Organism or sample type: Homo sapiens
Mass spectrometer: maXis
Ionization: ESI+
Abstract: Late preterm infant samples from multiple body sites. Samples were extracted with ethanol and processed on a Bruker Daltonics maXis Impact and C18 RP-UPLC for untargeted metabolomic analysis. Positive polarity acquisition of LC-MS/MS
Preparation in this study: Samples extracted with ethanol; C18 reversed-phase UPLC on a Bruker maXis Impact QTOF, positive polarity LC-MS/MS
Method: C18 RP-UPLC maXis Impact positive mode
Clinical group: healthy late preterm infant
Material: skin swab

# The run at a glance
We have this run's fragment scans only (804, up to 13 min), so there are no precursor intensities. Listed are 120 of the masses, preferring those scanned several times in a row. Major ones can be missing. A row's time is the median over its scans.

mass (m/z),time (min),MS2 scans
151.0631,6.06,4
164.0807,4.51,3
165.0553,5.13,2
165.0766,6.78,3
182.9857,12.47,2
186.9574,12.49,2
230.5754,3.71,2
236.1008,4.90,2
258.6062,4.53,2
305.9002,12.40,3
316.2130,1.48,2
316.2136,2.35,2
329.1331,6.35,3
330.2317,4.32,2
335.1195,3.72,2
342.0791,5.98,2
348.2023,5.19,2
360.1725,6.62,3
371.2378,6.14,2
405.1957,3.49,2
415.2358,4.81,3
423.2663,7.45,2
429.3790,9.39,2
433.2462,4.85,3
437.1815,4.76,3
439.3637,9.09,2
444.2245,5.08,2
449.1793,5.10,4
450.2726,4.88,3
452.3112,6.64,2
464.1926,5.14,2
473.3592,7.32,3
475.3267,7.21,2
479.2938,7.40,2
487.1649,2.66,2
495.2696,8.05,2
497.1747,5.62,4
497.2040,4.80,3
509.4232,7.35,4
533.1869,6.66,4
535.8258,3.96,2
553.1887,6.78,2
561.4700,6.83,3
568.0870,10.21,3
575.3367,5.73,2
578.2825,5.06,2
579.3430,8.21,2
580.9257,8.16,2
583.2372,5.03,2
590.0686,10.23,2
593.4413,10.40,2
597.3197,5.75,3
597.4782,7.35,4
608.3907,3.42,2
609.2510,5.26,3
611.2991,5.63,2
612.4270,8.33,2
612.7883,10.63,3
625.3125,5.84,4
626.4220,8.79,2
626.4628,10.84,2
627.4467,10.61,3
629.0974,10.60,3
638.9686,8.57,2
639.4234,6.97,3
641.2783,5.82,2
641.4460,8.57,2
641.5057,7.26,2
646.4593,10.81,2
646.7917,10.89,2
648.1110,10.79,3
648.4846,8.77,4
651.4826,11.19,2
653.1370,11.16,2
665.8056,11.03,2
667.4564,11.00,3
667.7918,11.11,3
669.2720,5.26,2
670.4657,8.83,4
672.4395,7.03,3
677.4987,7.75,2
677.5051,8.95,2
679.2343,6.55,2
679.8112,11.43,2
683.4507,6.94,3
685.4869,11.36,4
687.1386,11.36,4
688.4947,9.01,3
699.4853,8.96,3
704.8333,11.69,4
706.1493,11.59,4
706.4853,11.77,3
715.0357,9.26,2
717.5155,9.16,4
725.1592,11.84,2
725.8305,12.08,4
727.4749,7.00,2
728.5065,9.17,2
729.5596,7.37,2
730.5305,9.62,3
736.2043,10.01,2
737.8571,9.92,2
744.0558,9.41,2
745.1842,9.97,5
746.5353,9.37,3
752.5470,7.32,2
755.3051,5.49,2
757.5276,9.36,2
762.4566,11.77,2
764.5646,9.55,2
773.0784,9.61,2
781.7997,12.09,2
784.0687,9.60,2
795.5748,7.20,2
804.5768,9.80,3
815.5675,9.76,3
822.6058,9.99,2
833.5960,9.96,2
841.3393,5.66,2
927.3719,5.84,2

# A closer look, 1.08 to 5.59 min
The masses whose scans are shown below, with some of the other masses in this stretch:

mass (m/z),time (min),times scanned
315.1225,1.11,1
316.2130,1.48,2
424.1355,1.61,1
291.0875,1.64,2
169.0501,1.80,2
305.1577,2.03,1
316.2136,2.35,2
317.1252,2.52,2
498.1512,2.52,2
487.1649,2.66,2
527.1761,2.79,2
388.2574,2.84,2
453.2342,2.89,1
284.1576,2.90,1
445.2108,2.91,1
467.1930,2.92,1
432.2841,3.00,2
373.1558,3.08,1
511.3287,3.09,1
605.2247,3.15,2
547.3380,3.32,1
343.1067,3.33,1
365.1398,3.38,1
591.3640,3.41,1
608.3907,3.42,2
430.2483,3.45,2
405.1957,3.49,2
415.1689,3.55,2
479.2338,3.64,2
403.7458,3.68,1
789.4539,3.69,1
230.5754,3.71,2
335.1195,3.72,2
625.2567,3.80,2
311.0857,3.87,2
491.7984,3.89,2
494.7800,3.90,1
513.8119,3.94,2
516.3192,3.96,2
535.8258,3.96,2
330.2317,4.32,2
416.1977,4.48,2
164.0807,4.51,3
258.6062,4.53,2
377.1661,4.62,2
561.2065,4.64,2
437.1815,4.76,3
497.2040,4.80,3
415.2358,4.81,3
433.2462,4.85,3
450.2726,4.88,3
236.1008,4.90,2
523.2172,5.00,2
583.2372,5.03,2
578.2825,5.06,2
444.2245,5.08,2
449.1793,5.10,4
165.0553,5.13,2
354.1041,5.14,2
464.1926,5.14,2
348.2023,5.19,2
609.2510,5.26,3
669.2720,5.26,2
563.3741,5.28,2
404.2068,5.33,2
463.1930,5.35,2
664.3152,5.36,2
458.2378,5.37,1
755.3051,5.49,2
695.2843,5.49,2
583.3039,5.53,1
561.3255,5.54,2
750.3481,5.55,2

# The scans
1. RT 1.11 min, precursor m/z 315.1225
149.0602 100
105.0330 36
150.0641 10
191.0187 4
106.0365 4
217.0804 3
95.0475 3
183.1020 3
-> [M+H]+ of C18H18O5; best candidate, uncertain: Diethylene glycol dibenzoate, O=C(OCCOCCOC(=O)c1ccccc1)c1ccccc1. (p = 0.56).
Structure candidates for C18H18O5 [M+H]+, most likely first: 0.56 Diethylene glycol dibenzoate, O=C(OCCOCCOC(=O)c1ccccc1)c1ccccc1; 0.44 not listed
Peak assignments: 149.0602 = C9H9O2+; 105.0330 = C7H5O+

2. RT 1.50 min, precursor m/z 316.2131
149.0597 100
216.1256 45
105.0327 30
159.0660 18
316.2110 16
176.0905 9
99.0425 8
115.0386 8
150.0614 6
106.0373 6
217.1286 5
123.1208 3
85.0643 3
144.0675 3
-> Tentatively COC(=O)CCC(=O)OCCN1C(C)(C)CC(O)CC1(C)C or a related isomer (C16H29NO5, [M+H]+). (p = 0.52).
Structure candidates for C16H29NO5 [M+H]+, most likely first: 0.41 COC(=O)CCC(=O)OCCN1C(C)(C)CC(O)CC1(C)C; 0.07 C=C(CC(=O)OC)OOCCN1C(C)(C)CC(O)CC1(C)C; 0.05 COC(=O)CCC(=O)OCCN1C(C)(C)CCC(O)C1(C)C; 0.47 not listed
Peak assignments: 316.2110 = C16H30NO5+ precursor; 216.1256 = C10H18NO4+; 176.0905 = C7H14NO4+; 159.0660 = C7H11O4+; 149.0597 = C9H9O2+; 115.0386 = C5H7O3+; 105.0327 = C7H5O+; 99.0425 = C5H7O2+

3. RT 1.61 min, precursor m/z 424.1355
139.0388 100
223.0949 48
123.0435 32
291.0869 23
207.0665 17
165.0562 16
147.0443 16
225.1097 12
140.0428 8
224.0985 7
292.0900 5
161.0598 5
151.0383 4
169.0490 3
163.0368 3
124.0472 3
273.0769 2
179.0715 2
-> Tentative formulas, best first: C18H22N3O9+ 0.29.

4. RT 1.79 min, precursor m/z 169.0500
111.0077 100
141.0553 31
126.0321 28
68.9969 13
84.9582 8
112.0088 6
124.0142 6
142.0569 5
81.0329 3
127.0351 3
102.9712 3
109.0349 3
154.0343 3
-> [M+H]+ of C8H8O4; best candidate, uncertain: 2,6-Dimethoxyquinone, COC1=CC(=O)C=C(OC)C1=O. (p = 0.60). Class: Organooxygen compounds.
Structure candidates for C8H8O4 [M+H]+, most likely first: 0.60 2,6-Dimethoxyquinone, COC1=CC(=O)C=C(OC)C1=O; 0.14 2,5-Dimethoxy-1,4-benzoquinone, COC1=CC(=O)C(OC)=CC1=O; 0.05 4,5-dimethoxycyclohexa-3,5-diene-1,2-dione, COC1=CC(=O)C(=O)C=C1OC; 0.04 3,5-dimethoxycyclohexa-3,5-diene-1,2-dione, COC1=CC(=O)C(=O)C(OC)=C1; 0.17 not listed
Peak assignments: 141.0553 = C7H9O3+; 111.0077 = C5H3O3+; 68.9969 = C3HO2+

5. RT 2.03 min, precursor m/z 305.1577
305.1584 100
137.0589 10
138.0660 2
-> Likely Hexaethylene glycol, OCCOCCOCCOCCOCCOCCO (C12H26O7, [M+Na]+). Another ion of the same compound would help confirm this. (p = 0.80)

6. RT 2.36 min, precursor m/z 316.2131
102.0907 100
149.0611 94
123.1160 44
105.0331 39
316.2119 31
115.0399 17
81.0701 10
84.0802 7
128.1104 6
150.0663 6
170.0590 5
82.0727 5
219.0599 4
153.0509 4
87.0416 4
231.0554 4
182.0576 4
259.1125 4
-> Ion C16H30NO5+, likely [M+H]+ of C16H29NO5; structure open. (p = 0.88). Class: Fatty Acyls.
Structure candidates for C16H29NO5 [M+H]+, most likely first: 0.21 COC(=O)CCC(=O)OCCN1C(C)(C)CC(O)CC1(C)C; 0.06 COC(=O)CCC(=O)OC1CC(C)(C)N(CCO)C(C)(C)C1 (in silico); 0.73 not listed
Peak assignments: 316.2119 = C16H30NO5+ precursor; 149.0611 = C9H9O2+; 123.1160 = C9H15+; 115.0399 = C5H7O3+; 105.0331 = C7H5O+; 102.0907 = C5H12NO+; 84.0802 = C5H10N+; 81.0701 = C6H9+

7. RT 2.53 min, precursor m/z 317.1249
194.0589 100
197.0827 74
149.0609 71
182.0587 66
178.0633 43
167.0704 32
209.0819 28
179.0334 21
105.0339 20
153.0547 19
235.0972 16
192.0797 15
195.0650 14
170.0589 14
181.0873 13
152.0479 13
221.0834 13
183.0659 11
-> Ion C14H21O8+, likely [M+H]+ of C14H20O8; structure open. This scan alone may not settle the call. (p = 0.74).
Peak assignments: 235.0972 = C13H15O4+; 221.0834 = C12H13O4+; 209.0819 = C11H13O4+; 197.0827 = C10H13O4+; 183.0659 = C9H11O4+; 181.0873 = C10H13O3+; 167.0704 = C9H11O3+; 153.0547 = C8H9O3+; 149.0609 = C9H9O2+; 105.0339 = C7H5O+

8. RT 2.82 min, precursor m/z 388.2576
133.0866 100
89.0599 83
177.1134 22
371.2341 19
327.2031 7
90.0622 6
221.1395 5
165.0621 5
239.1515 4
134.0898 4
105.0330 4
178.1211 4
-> Likely Octaethylene glycol, OCCOCCOCCOCCOCCOCCOCCOCCO (C16H34O9, [M+NH4]+). (p = 0.88). Class: Organooxygen compounds.
Structure candidates for C16H34O9 [M+NH4]+, most likely first: 0.88 Octaethylene glycol, OCCOCCOCCOCCOCCOCCOCCOCCO; 0.12 not listed
Peak assignments: 327.2031 = C14H31O8+ from *OCCOCCOCCOCCOCCOCCOCCO; 177.1134 = C8H17O4+ from *CCOCCOCCOCCO; 133.0866 = C6H13O3+ from *CCOCCOCCO; 89.0599 = C4H9O2+ from *CCOCCO

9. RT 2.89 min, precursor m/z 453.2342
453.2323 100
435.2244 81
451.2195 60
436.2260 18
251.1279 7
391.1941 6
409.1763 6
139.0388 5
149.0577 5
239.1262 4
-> Ion C19H34N4NaO7+, likely [M+Na]+ of C19H34N4O7; structure open. Another ion of the same compound would help confirm this. (p = 0.89).
Peak assignments: 453.2323 = C19H34N4NaO7+ precursor; 435.2244 = C19H32N4NaO6+; 139.0388 = C7H7O3+

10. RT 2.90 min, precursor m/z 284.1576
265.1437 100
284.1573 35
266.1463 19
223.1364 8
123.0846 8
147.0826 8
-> Tentative formulas, best first: C13H22N3O4+ 0.08.

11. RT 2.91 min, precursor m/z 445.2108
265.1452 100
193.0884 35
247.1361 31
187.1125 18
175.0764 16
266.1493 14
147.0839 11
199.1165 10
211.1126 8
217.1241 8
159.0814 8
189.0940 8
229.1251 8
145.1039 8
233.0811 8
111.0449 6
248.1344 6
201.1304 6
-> Ion C21H33O10+, likely [M+H]+ of C21H32O10; structure open. This scan alone may not settle the call. (p = 0.76).
Peak assignments: 265.1452 = C15H21O4+; 247.1361 = C15H19O3+; 233.0811 = C13H13O4+; 229.1251 = C15H17O2+; 217.1241 = C14H17O2+; 211.1126 = C15H15O+; 193.0884 = C11H13O3+; 187.1125 = C13H15O+; 175.0764 = C11H11O2+; 159.0814 = C11H11O+; 111.0449 = C6H7O2+

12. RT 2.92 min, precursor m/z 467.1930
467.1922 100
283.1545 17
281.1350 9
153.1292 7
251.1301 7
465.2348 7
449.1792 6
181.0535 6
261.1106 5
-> Elutes with scan 11, and the two masses fit one molecule, C21H32O10, as [M+H]+ there and [M+Na]+ here. [M+Na]+ of C21H32O10; probably dihydrophaseic acid 4-O-glucoside, CC(C=CC1(O)C2(C)COC1(C)CC(OC1OC(CO)C(O)C(O)C1O)C2)=CC(=O)O or a near isomer. (p = 0.72). Class: Prenol lipids. Another ion of the same compound would help confirm this.
Peak assignments: 467.1922 = C21H32NaO10+ precursor; 449.1792 = C21H30NaO9+; 281.1350 = C13H22NaO5+; 251.1301 = C14H19O4+; 153.1292 = C10H17O+

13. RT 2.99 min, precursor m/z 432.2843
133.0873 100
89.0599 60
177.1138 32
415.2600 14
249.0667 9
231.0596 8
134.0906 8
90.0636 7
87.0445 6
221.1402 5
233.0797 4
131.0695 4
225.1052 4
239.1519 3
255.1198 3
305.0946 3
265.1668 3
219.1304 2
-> Likely Nonaethylene glycol, OCCOCCOCCOCCOCCOCCOCCOCCOCCO (C18H38O10, [M+NH4]+). (p = 0.86). Class: Organooxygen compounds.
Structure candidates for C18H38O10 [M+NH4]+, most likely first: 0.86 Nonaethylene glycol, OCCOCCOCCOCCOCCOCCOCCOCCOCCO; 0.14 not listed
Peak assignments: 221.1402 = C10H21O5+ from *CCOCCOCCOCCOCCO; 177.1138 = C8H17O4+ from *CCOCCOCCOCCO; 133.0873 = C6H13O3+ from *CCOCCOCCO; 131.0695 = C6H11O3+; 89.0599 = C4H9O2+ from *CCOCCO; 87.0445 = C4H7O2+

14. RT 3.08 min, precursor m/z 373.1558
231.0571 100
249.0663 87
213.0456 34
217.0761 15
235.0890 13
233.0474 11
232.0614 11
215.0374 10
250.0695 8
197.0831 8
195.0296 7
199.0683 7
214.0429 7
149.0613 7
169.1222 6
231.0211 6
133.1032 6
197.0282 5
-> Likely metal adduct ion. This scan alone may not settle the call. (p = 0.67)

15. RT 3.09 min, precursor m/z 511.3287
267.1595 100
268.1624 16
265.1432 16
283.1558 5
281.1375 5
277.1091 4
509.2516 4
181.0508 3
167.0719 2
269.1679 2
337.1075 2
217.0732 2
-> Composition C26H48NaO8+; not identified further. This scan alone may not settle the call. (p = 0.94).
Peak assignments: 283.1558 = C15H23O5+

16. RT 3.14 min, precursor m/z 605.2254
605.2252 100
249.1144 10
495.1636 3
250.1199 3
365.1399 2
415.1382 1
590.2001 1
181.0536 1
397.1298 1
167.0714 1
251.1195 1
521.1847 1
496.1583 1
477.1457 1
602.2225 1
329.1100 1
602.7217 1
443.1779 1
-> [M+Na]+ of C28H38O13; probably Lyoniresinol 9'-glucoside, COc1cc(C2c3c(cc(OC)c(O)c3OC)CC(CO)C2COC2OC(CO)C(O)C(O)C2O)cc(OC)c1O or a near isomer. (p = 0.81).
Structure candidates for C28H38O13 [M+Na]+, most likely first: 0.45 Lyoniresinol 9'-glucoside, COc1cc(C2c3c(cc(OC)c(O)c3OC)CC(CO)C2COC2OC(CO)C(O)C(O)C2O)cc(OC)c1O; 0.12 Lyoniresinol 9-glucoside, COc1cc(C2c3c(cc(OC)c(O)c3OC)CC(COC3OC(CO)C(O)C(O)C3O)C2CO)cc(OC)c1O; 0.10 COc1cc(C2c3c(cc(OC)c(OC)c3O)CC(CO)C2COC2OC(CO)C(O)C(O)C2O)cc(OC)c1O; 0.07 COc1cc(C2c3cc(OC)c(OC4OC(CO)C(O)C(O)C4O)c(OC)c3CC(CO)C2CO)cc(OC)c1O; 0.07 COc1cc(C2c3cc(OC)c(O)c(OC)c3CC(CO)C2COC2OC(CO)C(O)C(O)C2O)cc(OC)c1O; 0.19 not listed
Peak assignments: 605.2252 = C28H38NaO13+ precursor; 477.1457 = C23H25O11+; 329.1100 = C11H21O11+; 249.1144 = C14H17O4+; 167.0714 = C9H11O3+

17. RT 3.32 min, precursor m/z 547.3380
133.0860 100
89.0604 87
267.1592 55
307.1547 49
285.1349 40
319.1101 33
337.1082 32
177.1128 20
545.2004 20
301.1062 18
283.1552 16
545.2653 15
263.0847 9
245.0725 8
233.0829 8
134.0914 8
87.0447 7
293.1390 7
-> [M+H]+ of C24H50O13; best candidate, uncertain: dodecaethylene glycol, OCCOCCOCCOCCOCCOCCOCCOCCOCCOCCOCCOCCO. (p = 0.70). Class: Organooxygen compounds. This scan alone may not settle the call.
Structure candidates for C24H50O13 [M+H]+, most likely first: 0.70 dodecaethylene glycol, OCCOCCOCCOCCOCCOCCOCCOCCOCCOCCOCCOCCO; 0.30 not listed
Peak assignments: 293.1390 = C16H21O5+; 285.1349 = C14H21O6+; 283.1552 = C15H23O5+; 267.1592 = C15H23O4+; 233.0829 = C13H13O4+; 177.1128 = C8H17O4+; 133.0860 = C6H13O3+; 89.0604 = C4H9O2+; 87.0447 = C4H7O2+

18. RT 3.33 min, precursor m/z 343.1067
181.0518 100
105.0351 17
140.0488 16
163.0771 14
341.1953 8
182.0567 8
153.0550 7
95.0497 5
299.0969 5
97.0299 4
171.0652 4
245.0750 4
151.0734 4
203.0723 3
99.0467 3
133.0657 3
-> Tentatively COc1cc(C(=O)OCC2OC(O)C(O)C(O)C2O)cc(OC)c1O or a related isomer (C15H20O10, [M+H-H2O]+). (p = 0.51).
Structure candidates for C15H20O10 [M+H-H2O]+, most likely first: 0.30 COc1cc(C(=O)OCC2OC(O)C(O)C(O)C2O)cc(OC)c1O; 0.08 Benzoic acid + 1O, 2MeO, O-Hex, COc1cc(C(=O)OC2OC(CO)C(O)C(O)C2O)cc(OC)c1O; 0.05 COc1cc(C(=O)OC2C(O)OC(CO)C(O)C2O)cc(OC)c1O; 0.04 COc1cc(C(=O)OC2C(O)C(O)OC(CO)C2O)cc(OC)c1O (in silico); 0.53 not listed
Peak assignments: 181.0518 = C9H9O4+; 163.0771 = C10H11O2+; 153.0550 = C8H9O3+; 105.0351 = C7H5O+; 95.0497 = C6H7O+

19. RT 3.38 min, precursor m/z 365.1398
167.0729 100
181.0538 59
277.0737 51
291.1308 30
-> Best ion formula, uncertain: C20H22NaO5+. Another ion of the same compound would help confirm this.

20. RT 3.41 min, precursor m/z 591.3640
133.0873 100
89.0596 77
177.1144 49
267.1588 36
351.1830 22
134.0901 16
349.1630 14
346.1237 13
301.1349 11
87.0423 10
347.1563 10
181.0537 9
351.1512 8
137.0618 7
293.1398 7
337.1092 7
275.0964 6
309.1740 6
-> Likely HO-PEG13-OH, OCCOCCOCCOCCOCCOCCOCCOCCOCCOCCOCCOCCOCCO (C26H54O14, [M+H]+). (p = 0.86). Class: Organooxygen compounds. This scan alone may not settle the call.
Structure candidates for C26H54O14 [M+H]+, most likely first: 0.86 HO-PEG13-OH, OCCOCCOCCOCCOCCOCCOCCOCCOCCOCCOCCOCCOCCO; 0.14 not listed
Peak assignments: 347.1563 = C12H27O11+; 293.1398 = C16H21O5+; 275.0964 = C8H19O10+; 267.1588 = C15H23O4+; 177.1144 = C8H17O4+ from *CCOCCOCCOCCO; 137.0618 = C8H9O2+; 133.0873 = C6H13O3+ from *CCOCCOCCO; 89.0596 = C4H9O2+ from *CCOCCO; 87.0423 = C4H7O2+

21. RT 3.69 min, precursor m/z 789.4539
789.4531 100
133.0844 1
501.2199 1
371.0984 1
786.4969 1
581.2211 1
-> [M+Na]+ of C34H70O18; best candidate, uncertain: HO-PEG17-OH, OCCOCCOCCOCCOCCOCCOCCOCCOCCOCCOCCOCCOCCOCCOCCOCCOCCO. This scan alone may not settle the call. (p = 0.64).
Structure candidates for C34H70O18 [M+Na]+, most likely first: 0.64 HO-PEG17-OH, OCCOCCOCCOCCOCCOCCOCCOCCOCCOCCOCCOCCOCCOCCOCCOCCOCCO; 0.36 not listed
Peak assignments: 789.4531 = C34H70NaO18+ precursor; 501.2199 = C18H38NaO14+; 133.0844 = C6H13O3+

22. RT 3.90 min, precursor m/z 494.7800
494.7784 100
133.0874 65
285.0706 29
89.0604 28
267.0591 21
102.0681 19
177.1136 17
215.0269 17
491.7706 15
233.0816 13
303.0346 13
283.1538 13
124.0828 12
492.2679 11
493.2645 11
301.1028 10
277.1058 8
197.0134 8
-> Low-mass fragments fit 89.0604 C4H9O2+. Often a marker: 89.0604 (polyethylene glycol unit); isomers are possible.

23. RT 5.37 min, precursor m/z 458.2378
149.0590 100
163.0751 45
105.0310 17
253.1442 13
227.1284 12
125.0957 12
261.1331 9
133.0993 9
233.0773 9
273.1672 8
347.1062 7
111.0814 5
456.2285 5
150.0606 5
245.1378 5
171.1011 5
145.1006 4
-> Ion C22H36NO9+, likely [M+NH4]+ of C22H32O9; structure open. Another ion of the same compound would help confirm this. (p = 0.83).
Peak assignments: 273.1672 = C14H25O5+; 261.1331 = C12H21O6+; 253.1442 = C14H21O4+; 245.1378 = C12H21O5+; 227.1284 = C12H19O4+; 171.1011 = C9H15O3+; 163.0751 = C10H11O2+; 149.0590 = C9H9O2+; 145.1006 = C11H13+; 125.0957 = C8H13O+; 111.0814 = C7H11O+

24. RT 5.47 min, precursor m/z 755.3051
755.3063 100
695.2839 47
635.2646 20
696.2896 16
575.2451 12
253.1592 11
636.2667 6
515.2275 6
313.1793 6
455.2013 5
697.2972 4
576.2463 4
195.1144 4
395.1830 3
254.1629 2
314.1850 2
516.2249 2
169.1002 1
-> Best ion formula, uncertain: C34H52NaO17+. (p = 0.67).
Peak assignments: 755.3063 = C34H52NaO17+ precursor; 697.2972 = C32H50NaO15+; 695.2839 = C32H48NaO15+; 575.2451 = C28H40NaO11+; 455.2013 = C24H32NaO7+

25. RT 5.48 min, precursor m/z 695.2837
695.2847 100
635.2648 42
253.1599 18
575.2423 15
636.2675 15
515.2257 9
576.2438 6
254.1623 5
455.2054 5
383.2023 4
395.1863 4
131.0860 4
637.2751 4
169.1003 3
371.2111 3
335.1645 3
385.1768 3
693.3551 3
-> Best ion formula, uncertain: C32H48NaO15+. (p = 0.58).
Peak assignments: 695.2847 = C32H48NaO15+ precursor; 635.2648 = C30H44NaO13+; 575.2423 = C28H40NaO11+; 515.2257 = C26H36NaO9+; 383.2023 = C18H32NaO7+; 371.2111 = C19H31O7+; 253.1599 = C18H21O+; 131.0860 = C10H11+

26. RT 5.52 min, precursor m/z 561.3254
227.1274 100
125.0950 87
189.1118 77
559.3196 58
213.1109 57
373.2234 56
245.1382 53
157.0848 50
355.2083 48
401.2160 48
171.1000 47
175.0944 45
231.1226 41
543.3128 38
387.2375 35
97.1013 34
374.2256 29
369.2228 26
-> Best ion formula, uncertain: C28H49O11+.
Peak assignments: 543.3128 = C28H47O10+; 401.2160 = C20H33O8+; 387.2375 = C20H35O7+; 373.2234 = C19H33O7+; 355.2083 = C19H31O6+; 245.1382 = C12H21O5+; 231.1226 = C11H19O5+; 227.1274 = C12H19O4+; 213.1109 = C11H17O4+; 189.1118 = C9H17O4+; 171.1000 = C9H15O3+; 157.0848 = C8H13O3+; 125.0950 = C8H13O+; 97.1013 = C7H13+

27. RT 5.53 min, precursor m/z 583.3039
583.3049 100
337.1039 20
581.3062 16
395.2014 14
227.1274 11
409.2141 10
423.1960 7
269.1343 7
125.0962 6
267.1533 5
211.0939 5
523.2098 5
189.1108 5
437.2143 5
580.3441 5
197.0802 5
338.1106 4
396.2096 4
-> Best ion formula, uncertain: C28H48NaO11+. This scan alone may not settle the call. (p = 0.72).
Peak assignments: 583.3049 = C28H48NaO11+ precursor; 437.2143 = C21H34NaO8+; 423.1960 = C20H32NaO8+; 395.2014 = C19H32NaO7+; 211.0939 = C9H16NaO4+; 189.1108 = C9H17O4+; 125.0962 = C8H13O+

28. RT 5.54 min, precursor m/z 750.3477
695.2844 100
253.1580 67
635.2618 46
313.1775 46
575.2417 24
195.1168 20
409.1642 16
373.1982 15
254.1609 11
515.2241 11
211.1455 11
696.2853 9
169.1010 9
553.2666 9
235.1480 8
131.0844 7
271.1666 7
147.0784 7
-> Tentative formulas, best first: C39H53NNaO12+ 0.09.

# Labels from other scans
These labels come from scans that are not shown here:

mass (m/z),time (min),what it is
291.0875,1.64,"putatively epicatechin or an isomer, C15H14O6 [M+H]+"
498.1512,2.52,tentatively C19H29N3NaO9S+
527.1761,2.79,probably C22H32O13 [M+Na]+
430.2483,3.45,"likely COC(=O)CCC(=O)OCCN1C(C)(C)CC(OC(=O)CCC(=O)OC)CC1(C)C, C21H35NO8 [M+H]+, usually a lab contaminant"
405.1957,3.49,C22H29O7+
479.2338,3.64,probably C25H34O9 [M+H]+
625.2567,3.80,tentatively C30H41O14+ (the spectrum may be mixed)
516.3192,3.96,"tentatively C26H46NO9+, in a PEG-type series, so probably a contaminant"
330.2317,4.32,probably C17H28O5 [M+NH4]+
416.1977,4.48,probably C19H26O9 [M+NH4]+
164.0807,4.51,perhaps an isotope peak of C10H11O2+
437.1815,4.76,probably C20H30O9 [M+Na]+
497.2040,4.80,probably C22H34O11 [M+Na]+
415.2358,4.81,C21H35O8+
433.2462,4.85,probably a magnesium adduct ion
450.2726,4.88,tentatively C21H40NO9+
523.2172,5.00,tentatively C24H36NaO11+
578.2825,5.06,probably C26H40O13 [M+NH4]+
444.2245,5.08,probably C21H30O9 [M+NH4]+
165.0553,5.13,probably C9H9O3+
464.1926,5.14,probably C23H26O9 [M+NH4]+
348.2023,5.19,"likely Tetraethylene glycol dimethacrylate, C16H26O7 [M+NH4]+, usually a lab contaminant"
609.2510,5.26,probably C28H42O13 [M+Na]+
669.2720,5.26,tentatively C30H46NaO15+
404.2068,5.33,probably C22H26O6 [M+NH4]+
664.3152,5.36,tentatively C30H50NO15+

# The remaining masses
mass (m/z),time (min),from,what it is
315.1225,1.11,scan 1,"tentatively Diethylene glycol dibenzoate, C18H18O5 [M+H]+, usually a lab contaminant"
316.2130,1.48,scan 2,"tentatively COC(=O)CCC(=O)OCCN1C(C)(C)CC(O)CC1(C)C or an isomer, C16H29NO5 [M+H]+, usually a lab contaminant"
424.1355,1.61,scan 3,not assigned
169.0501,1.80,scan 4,"tentatively 2,6-Dimethoxyquinone, C8H8O4 [M+H]+"
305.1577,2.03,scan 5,"likely Hexaethylene glycol, C12H26O7 [M+Na]+, usually a lab contaminant"
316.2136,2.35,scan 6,probably C16H29NO5 [M+H]+
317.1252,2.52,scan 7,probably C14H20O8 [M+H]+
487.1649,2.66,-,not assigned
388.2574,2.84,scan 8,"likely Octaethylene glycol, C16H34O9 [M+NH4]+, usually a lab contaminant"
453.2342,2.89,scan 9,probably C19H34N4O7 [M+Na]+
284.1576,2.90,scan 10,not assigned
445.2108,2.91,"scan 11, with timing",probably [M+H]+ of the molecule that gives 467.1930 (likely dihydrophaseic acid 4-O-glucoside or an isomer)
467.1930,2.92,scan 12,"likely dihydrophaseic acid 4-O-glucoside or an isomer, C21H32O10 [M+Na]+"
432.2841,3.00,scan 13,"likely Nonaethylene glycol, C18H38O10 [M+NH4]+, usually a lab contaminant"
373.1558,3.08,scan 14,probably a metal adduct ion
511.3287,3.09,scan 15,probably C26H48NaO8+
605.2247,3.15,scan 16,"likely Lyoniresinol 9'-glucoside or an isomer, C28H38O13 [M+Na]+"
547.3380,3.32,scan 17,"tentatively dodecaethylene glycol, C24H50O13 [M+H]+, usually a lab contaminant"
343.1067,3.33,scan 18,"tentatively COc1cc(C(=O)OCC2OC(O)C(O)C(O)C2O)cc(OC)c1O or an isomer, C15H20O10 [M+H-H2O]+"
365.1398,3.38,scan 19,tentatively C20H22NaO5+
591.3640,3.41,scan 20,"likely HO-PEG13-OH, C26H54O14 [M+H]+, usually a lab contaminant"
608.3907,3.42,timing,"probably [M+NH4]+ of the molecule that gives 591.3640 (likely HO-PEG13-OH), usually a lab contaminant"
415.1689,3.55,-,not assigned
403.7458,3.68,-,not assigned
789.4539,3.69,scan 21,"tentatively HO-PEG17-OH, C34H70O18 [M+Na]+, usually a lab contaminant"
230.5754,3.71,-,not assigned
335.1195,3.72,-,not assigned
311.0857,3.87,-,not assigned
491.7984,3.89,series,"likely an ethoxylated polymer, one of a series with steps of C2H4O"
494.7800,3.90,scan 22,not assigned
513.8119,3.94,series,"likely an ethoxylated polymer, one of a series with steps of C2H4O"
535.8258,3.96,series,"likely an ethoxylated polymer, one of a series with steps of C2H4O"
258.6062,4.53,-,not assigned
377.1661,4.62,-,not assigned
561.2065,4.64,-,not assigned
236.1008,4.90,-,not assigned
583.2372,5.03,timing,probably [M+Na]+ of the molecule that gives 578.2825 (C26H40O13)
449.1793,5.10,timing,probably [M+Na]+ of the molecule that gives 444.2245 (C21H30O9)
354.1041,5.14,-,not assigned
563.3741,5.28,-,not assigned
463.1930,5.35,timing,probably [M+Na]+ of the molecule that gives 458.2378 (C22H32O9)
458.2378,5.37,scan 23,probably C22H32O9 [M+NH4]+
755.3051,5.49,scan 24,tentatively C34H52NaO17+
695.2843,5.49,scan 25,tentatively C32H48NaO15+
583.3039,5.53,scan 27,tentatively C28H48NaO11+
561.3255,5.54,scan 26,tentatively C28H49O11+
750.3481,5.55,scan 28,not assigned

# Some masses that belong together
- At 2.92 min, 2 masses probably come from one molecule, likely dihydrophaseic acid 4-O-glucoside or an isomer (C21H32O10): 467.1930 [M+Na]+ and 445.2108 [M+H]+.
- At 3.41 min, 2 masses probably come from one molecule, likely HO-PEG13-OH (C26H54O14), usually a lab contaminant: 591.3640 [M+H]+ and 608.3907 [M+NH4]+.
- At 5.06 min, 2 masses probably come from one molecule, C26H40O13: 578.2825 [M+NH4]+ and 583.2372 [M+Na]+.
- At 5.08 min, 2 masses probably come from one molecule, C21H30O9: 444.2245 [M+NH4]+ and 449.1793 [M+Na]+.
- At 5.37 min, 2 masses probably come from one molecule, C22H32O9: 458.2378 [M+NH4]+ and 463.1930 [M+Na]+.